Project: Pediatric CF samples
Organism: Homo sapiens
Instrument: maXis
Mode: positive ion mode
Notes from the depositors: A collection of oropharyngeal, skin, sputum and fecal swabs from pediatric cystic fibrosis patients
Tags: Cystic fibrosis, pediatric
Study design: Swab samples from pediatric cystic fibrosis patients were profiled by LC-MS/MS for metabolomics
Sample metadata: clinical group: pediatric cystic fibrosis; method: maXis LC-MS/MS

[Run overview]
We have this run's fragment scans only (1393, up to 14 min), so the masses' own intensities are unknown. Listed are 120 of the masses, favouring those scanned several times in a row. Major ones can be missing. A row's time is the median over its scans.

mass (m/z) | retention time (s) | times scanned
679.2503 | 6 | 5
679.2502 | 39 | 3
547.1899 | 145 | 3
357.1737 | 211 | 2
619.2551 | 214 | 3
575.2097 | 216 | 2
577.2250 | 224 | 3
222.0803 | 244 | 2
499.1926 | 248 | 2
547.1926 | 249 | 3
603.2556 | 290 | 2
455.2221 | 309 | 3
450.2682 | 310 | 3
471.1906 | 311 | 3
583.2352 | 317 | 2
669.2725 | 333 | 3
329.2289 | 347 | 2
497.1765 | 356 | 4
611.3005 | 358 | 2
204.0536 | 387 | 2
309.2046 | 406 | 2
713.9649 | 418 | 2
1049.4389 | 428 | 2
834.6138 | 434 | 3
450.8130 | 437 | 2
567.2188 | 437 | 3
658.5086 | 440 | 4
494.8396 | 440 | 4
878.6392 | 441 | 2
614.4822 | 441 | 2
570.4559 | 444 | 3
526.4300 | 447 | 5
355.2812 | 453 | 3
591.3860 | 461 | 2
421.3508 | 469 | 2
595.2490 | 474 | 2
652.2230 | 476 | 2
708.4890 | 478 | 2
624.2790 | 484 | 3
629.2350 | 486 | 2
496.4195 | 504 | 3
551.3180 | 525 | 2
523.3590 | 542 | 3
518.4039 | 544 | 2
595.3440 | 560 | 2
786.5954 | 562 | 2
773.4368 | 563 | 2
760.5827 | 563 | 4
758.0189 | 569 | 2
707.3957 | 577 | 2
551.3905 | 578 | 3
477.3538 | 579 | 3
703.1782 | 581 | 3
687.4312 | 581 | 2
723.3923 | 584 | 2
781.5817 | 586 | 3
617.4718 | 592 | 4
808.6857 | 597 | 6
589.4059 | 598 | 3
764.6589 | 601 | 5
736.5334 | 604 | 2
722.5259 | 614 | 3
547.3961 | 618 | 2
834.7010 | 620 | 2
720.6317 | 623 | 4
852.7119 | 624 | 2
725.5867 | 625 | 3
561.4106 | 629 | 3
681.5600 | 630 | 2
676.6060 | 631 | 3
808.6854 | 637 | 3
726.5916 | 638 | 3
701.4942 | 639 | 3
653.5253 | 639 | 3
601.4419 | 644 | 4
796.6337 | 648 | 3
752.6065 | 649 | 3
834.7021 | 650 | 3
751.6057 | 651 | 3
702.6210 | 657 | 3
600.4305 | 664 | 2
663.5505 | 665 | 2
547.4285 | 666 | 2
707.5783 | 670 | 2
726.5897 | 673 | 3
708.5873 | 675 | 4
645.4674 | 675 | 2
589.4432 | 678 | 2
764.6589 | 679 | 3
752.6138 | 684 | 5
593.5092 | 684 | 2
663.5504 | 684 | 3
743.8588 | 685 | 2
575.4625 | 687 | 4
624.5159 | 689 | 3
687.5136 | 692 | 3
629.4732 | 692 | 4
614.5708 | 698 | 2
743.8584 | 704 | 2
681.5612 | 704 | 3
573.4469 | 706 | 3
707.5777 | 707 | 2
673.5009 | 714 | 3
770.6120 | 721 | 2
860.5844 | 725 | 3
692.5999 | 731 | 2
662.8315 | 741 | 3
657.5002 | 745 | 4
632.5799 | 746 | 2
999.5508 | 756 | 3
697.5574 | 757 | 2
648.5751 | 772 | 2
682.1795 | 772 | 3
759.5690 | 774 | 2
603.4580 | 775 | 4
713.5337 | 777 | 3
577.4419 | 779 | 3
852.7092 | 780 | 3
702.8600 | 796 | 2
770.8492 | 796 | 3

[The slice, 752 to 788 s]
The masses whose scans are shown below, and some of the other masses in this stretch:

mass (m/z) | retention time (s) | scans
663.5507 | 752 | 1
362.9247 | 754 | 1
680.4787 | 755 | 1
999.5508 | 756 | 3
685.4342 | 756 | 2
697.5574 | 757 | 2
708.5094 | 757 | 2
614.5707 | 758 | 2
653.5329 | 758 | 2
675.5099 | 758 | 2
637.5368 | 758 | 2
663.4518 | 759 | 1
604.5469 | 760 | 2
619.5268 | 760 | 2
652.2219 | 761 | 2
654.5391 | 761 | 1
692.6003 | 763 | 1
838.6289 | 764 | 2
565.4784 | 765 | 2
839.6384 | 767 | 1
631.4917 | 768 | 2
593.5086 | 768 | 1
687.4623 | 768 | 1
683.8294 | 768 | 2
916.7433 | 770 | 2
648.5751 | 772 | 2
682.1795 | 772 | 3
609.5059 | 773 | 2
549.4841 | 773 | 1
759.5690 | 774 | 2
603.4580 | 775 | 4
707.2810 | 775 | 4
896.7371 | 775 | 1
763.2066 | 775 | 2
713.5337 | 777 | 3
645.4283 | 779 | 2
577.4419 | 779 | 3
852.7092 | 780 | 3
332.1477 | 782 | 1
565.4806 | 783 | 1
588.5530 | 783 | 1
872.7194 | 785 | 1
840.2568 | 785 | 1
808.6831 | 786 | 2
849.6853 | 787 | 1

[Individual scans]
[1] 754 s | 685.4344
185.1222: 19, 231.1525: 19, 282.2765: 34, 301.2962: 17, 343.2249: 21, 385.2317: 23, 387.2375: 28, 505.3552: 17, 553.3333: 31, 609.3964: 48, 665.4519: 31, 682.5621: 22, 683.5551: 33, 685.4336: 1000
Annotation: The ion is C42H63NaO4P+. This ion alone may not settle the call.

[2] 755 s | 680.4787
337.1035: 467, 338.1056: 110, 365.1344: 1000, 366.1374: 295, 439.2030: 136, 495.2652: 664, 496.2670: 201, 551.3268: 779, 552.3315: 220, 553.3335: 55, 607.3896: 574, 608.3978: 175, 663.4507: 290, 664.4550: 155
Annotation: Tentative composition C42H67NO4P+. Likely class: Organic phosphoric acids and derivatives. This scan alone may not settle the call.
Annotated peaks: 663.4507: C42H64O4P+; 608.3978: C38H57O4P+•; 607.3896: C38H56O4P+; 551.3268: C34H48O4P+; 495.2652: C30H40O4P+; 439.2030: C26H32O4P+

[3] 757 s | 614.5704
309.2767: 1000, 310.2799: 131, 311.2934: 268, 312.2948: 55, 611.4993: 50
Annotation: C37H76NO5+; most likely C37H72O5 as [M+NH4]+. No structure assigned.
Annotated peaks: 311.2934: C20H39O2+; 309.2767: C20H37O2+

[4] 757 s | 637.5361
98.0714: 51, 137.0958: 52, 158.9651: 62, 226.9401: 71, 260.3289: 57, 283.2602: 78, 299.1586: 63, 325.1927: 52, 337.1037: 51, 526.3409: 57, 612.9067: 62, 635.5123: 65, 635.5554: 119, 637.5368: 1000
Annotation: Tentative composition C39H73O6+. This scan alone may not settle the call.

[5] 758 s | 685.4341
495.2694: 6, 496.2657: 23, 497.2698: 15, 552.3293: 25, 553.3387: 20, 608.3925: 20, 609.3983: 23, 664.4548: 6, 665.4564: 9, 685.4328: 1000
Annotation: Tentative composition C42H63NaO4P+. This ion alone may not settle the call.

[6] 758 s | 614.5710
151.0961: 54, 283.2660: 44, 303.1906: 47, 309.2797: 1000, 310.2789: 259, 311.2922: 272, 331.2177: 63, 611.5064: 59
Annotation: C37H76NO5+; most likely C37H72O5 as [M+NH4]+. No structure assigned.

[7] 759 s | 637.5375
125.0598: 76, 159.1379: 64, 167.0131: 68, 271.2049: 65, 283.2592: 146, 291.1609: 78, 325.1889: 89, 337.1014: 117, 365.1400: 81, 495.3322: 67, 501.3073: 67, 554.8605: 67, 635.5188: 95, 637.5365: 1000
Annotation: Tentative composition C39H73O6+. This scan alone may not settle the call.

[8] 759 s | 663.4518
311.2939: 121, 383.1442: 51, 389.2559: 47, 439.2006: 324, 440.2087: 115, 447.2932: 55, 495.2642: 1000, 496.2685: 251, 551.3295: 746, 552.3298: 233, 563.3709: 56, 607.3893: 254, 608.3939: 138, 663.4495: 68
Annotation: C42H63O4P, seen as [M+H]+. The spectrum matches Tris(2,4-di-tert-butylphenyl)phosphate, CC(C)(C)c1ccc(OP(=O)(Oc2ccc(C(C)(C)C)cc2C(C)(C)C)Oc2ccc(C(C)(C)C)cc2C(C)(C)C)c(C(C)(C)C)c1 (MSI level 2). Class: Organic acids and derivatives / Organic phosphoric acids and derivatives.
Annotated peaks: 663.4495: precursor; 607.3893: C38H56O4P+; 551.3295: C34H48O4P+; 495.2642: C30H40O4P+; 440.2087: C26H33O4P+•; 439.2006: C26H32O4P+

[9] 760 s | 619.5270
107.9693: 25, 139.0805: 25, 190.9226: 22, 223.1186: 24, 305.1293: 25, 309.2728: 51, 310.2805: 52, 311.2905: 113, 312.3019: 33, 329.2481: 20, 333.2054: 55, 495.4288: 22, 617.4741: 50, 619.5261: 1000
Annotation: Elutes with scan 3, and together they fit one molecule, C37H72O5, as [M+NH4]+ there and [M+Na]+ here. The ion is then C37H72NaO5+.

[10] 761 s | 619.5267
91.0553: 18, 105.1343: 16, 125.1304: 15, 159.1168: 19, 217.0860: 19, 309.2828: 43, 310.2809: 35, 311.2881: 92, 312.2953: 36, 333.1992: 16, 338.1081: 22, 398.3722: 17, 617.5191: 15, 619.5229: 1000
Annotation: Elutes with scan 3, and together they fit one molecule, C37H72O5, as [M+NH4]+ there and [M+Na]+ here. The ion is then C37H72NaO5+.

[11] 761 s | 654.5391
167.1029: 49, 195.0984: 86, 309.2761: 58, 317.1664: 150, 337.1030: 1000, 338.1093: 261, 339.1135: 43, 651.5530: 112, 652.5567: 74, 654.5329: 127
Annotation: Tentative composition C40H73NNaO4+. This ion alone may not settle the call.

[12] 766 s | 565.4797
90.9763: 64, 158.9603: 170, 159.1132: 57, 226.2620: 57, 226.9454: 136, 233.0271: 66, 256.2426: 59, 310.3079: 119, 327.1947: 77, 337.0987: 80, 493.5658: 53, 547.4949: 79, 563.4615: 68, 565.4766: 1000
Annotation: Tentative composition C33H66NaO5+. This ion alone may not settle the call.

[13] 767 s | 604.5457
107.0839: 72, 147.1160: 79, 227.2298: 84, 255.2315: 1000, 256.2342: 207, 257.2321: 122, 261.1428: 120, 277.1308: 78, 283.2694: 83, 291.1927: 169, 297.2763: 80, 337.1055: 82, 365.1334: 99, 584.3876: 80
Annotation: By mass alone: 147.1160 C11H15+. No confident formula. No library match.

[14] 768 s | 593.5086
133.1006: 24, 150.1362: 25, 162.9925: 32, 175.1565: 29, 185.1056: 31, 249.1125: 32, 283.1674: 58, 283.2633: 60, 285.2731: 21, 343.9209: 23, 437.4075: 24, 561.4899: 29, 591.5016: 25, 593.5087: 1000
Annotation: Tentative composition C35H70NaO5+. This ion alone may not settle the call.

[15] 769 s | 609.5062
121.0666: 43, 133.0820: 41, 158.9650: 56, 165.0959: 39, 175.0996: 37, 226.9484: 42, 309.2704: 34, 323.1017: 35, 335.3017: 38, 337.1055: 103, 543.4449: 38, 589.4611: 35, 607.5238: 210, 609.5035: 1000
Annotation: Tentative composition C37H69O6+. This scan alone may not settle the call.

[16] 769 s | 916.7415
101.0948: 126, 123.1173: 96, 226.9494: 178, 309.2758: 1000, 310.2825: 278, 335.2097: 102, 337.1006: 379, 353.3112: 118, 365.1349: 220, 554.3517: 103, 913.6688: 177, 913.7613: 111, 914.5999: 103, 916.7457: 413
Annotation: Tentative composition C59H98NO6+. This scan alone may not settle the call.

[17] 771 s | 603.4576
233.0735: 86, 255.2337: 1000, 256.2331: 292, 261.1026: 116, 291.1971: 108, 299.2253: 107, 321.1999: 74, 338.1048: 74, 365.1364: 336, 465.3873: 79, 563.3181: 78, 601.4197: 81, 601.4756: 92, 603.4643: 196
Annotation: No confident formula. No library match.

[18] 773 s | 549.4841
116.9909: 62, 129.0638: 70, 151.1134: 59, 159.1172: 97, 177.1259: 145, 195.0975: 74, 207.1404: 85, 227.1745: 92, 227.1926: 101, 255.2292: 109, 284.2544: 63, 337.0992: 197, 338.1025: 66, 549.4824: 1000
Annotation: Tentative composition C33H66NaO4+. This ion alone may not settle the call.

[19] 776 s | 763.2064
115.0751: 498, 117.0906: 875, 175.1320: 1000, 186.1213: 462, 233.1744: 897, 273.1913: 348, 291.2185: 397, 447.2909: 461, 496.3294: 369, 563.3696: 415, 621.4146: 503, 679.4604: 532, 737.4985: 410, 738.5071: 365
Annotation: By mass alone: 117.0906 C6H13O2+, 115.0751 C6H11O2+. No confident formula. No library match.

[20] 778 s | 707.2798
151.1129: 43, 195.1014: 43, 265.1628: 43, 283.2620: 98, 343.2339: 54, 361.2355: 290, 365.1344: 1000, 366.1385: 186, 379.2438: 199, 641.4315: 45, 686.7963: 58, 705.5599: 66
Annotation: Tentative composition C40H44NaO10+.
Annotated peaks: 365.1344: C20H22NaO5+; 265.1628: C12H25O6+; 195.1014: C11H15O3+

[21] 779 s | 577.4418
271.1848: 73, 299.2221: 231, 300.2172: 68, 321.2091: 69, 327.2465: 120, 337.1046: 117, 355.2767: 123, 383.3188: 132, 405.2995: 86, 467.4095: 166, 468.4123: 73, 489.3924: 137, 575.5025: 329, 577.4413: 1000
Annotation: Tentative composition C33H62NaO6+.

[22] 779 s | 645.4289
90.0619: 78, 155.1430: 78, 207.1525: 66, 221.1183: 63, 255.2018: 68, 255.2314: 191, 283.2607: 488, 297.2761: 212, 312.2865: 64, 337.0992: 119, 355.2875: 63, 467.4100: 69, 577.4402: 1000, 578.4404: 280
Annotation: By mass alone: 155.1430 C10H19O+. No confident formula. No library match.

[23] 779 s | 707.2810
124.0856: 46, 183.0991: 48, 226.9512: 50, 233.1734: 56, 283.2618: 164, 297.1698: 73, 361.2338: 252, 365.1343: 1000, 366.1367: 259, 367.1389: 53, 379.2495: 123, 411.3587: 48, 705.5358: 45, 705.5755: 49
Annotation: Tentative composition C40H44NaO10+.
Annotated peaks: 365.1343: C20H22NaO5+; 361.2338: C20H34NaO4+; 297.1698: C16H25O5+; 233.1734: C12H25O4+; 183.0991: C8H16NaO3+

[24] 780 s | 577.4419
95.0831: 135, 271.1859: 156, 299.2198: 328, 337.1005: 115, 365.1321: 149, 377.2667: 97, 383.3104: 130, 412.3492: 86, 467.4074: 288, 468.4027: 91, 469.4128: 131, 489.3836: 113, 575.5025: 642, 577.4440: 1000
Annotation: Tentative composition C33H62NaO6+.

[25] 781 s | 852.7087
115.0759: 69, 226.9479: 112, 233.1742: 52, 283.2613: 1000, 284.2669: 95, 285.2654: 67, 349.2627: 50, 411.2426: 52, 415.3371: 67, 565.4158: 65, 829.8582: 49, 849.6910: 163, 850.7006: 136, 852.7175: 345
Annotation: Tentative composition C54H94NO6+.
Annotated peaks: 283.2613: C18H35O2+; 233.1742: C12H25O4+; 115.0759: C6H11O2+

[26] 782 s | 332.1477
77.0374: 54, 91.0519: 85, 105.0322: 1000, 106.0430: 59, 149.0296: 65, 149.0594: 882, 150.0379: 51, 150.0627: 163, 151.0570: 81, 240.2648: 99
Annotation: The ion is C18H22NO5+. This scan alone may not settle the call.

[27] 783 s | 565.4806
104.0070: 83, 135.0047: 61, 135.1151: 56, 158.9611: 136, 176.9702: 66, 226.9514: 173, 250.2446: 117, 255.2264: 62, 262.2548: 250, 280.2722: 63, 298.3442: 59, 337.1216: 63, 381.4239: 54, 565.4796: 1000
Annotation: Tentative composition C33H66NaO5+. This ion alone may not settle the call.

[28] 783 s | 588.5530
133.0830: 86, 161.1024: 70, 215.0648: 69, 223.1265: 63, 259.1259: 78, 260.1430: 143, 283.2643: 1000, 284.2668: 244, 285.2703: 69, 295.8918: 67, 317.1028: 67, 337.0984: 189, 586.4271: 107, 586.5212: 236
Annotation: Tentative composition C35H74NO5+. This scan alone may not settle the call.

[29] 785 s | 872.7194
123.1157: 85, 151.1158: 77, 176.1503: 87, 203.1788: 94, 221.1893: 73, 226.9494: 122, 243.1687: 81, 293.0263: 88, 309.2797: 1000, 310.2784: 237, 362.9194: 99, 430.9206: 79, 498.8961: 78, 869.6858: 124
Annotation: By mass alone: 123.1157 C9H15+. No confident formula. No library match.

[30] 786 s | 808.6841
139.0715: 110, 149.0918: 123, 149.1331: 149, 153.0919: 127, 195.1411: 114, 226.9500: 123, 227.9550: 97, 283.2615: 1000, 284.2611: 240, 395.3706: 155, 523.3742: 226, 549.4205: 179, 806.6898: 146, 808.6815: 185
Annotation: By mass alone: 149.0918 C5H13N2O3+. No confident formula. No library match.

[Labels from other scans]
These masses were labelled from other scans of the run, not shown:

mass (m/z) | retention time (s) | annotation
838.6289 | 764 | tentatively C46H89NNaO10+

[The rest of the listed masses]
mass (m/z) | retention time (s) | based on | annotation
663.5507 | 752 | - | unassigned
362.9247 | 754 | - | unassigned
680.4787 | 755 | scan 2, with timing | probably [M+NH4]+ of the molecule that gives 663.4518 (putatively Tris(2,4-di-tert-butylphenyl)phosphate), usually a lab contaminant
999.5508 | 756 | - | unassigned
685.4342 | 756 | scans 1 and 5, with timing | probably [M+Na]+ of the molecule that gives 663.4518 (putatively Tris(2,4-di-tert-butylphenyl)phosphate), usually a lab contaminant
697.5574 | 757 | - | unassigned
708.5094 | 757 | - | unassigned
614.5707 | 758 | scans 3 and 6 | probably C37H72O5 [M+NH4]+
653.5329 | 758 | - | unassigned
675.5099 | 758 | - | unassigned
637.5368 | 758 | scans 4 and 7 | tentatively C39H73O6+
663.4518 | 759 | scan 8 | putatively Tris(2,4-di-tert-butylphenyl)phosphate, C42H63O4P [M+H]+, usually a lab contaminant
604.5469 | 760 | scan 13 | unassigned
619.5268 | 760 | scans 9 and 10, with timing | probably [M+Na]+ of the molecule that gives 614.5707 (C37H72O5)
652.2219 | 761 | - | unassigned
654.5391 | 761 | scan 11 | tentatively C40H73NNaO4+
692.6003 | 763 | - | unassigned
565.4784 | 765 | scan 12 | tentatively C33H66NaO5+
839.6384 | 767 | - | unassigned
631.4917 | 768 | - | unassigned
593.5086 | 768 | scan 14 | tentatively C35H70NaO5+
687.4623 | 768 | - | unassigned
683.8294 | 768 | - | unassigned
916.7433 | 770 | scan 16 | tentatively C59H98NO6+
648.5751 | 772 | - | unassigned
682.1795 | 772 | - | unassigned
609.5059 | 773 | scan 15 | tentatively C37H69O6+
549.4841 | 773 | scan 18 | tentatively C33H66NaO4+
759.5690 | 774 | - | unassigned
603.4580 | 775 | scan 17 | unassigned
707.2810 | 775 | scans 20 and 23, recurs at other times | tentatively C40H44NaO10+ (perhaps background, or a peak's tail)
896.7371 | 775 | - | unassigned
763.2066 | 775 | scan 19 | unassigned
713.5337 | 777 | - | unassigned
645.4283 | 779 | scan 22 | unassigned
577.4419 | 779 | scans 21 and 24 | tentatively C33H62NaO6+
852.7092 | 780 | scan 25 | tentatively C54H94NO6+
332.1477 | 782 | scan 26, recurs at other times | probably C18H22NO5+ (perhaps background, or a peak's tail)
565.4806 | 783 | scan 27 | tentatively C33H66NaO5+
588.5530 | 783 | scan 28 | tentatively C35H74NO5+
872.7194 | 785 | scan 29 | unassigned
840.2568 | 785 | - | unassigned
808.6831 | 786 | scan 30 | unassigned
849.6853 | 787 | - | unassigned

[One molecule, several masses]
- At 758 s, 2 masses probably come from one molecule, C37H72O5: 614.5707 [M+NH4]+ and 619.5268 [M+Na]+.
- At 759 s, 3 masses probably come from one molecule, putatively Tris(2,4-di-tert-butylphenyl)phosphate (C42H63O4P), usually a lab contaminant: 663.4518 [M+H]+, 685.4342 [M+Na]+ and 680.4787 [M+NH4]+.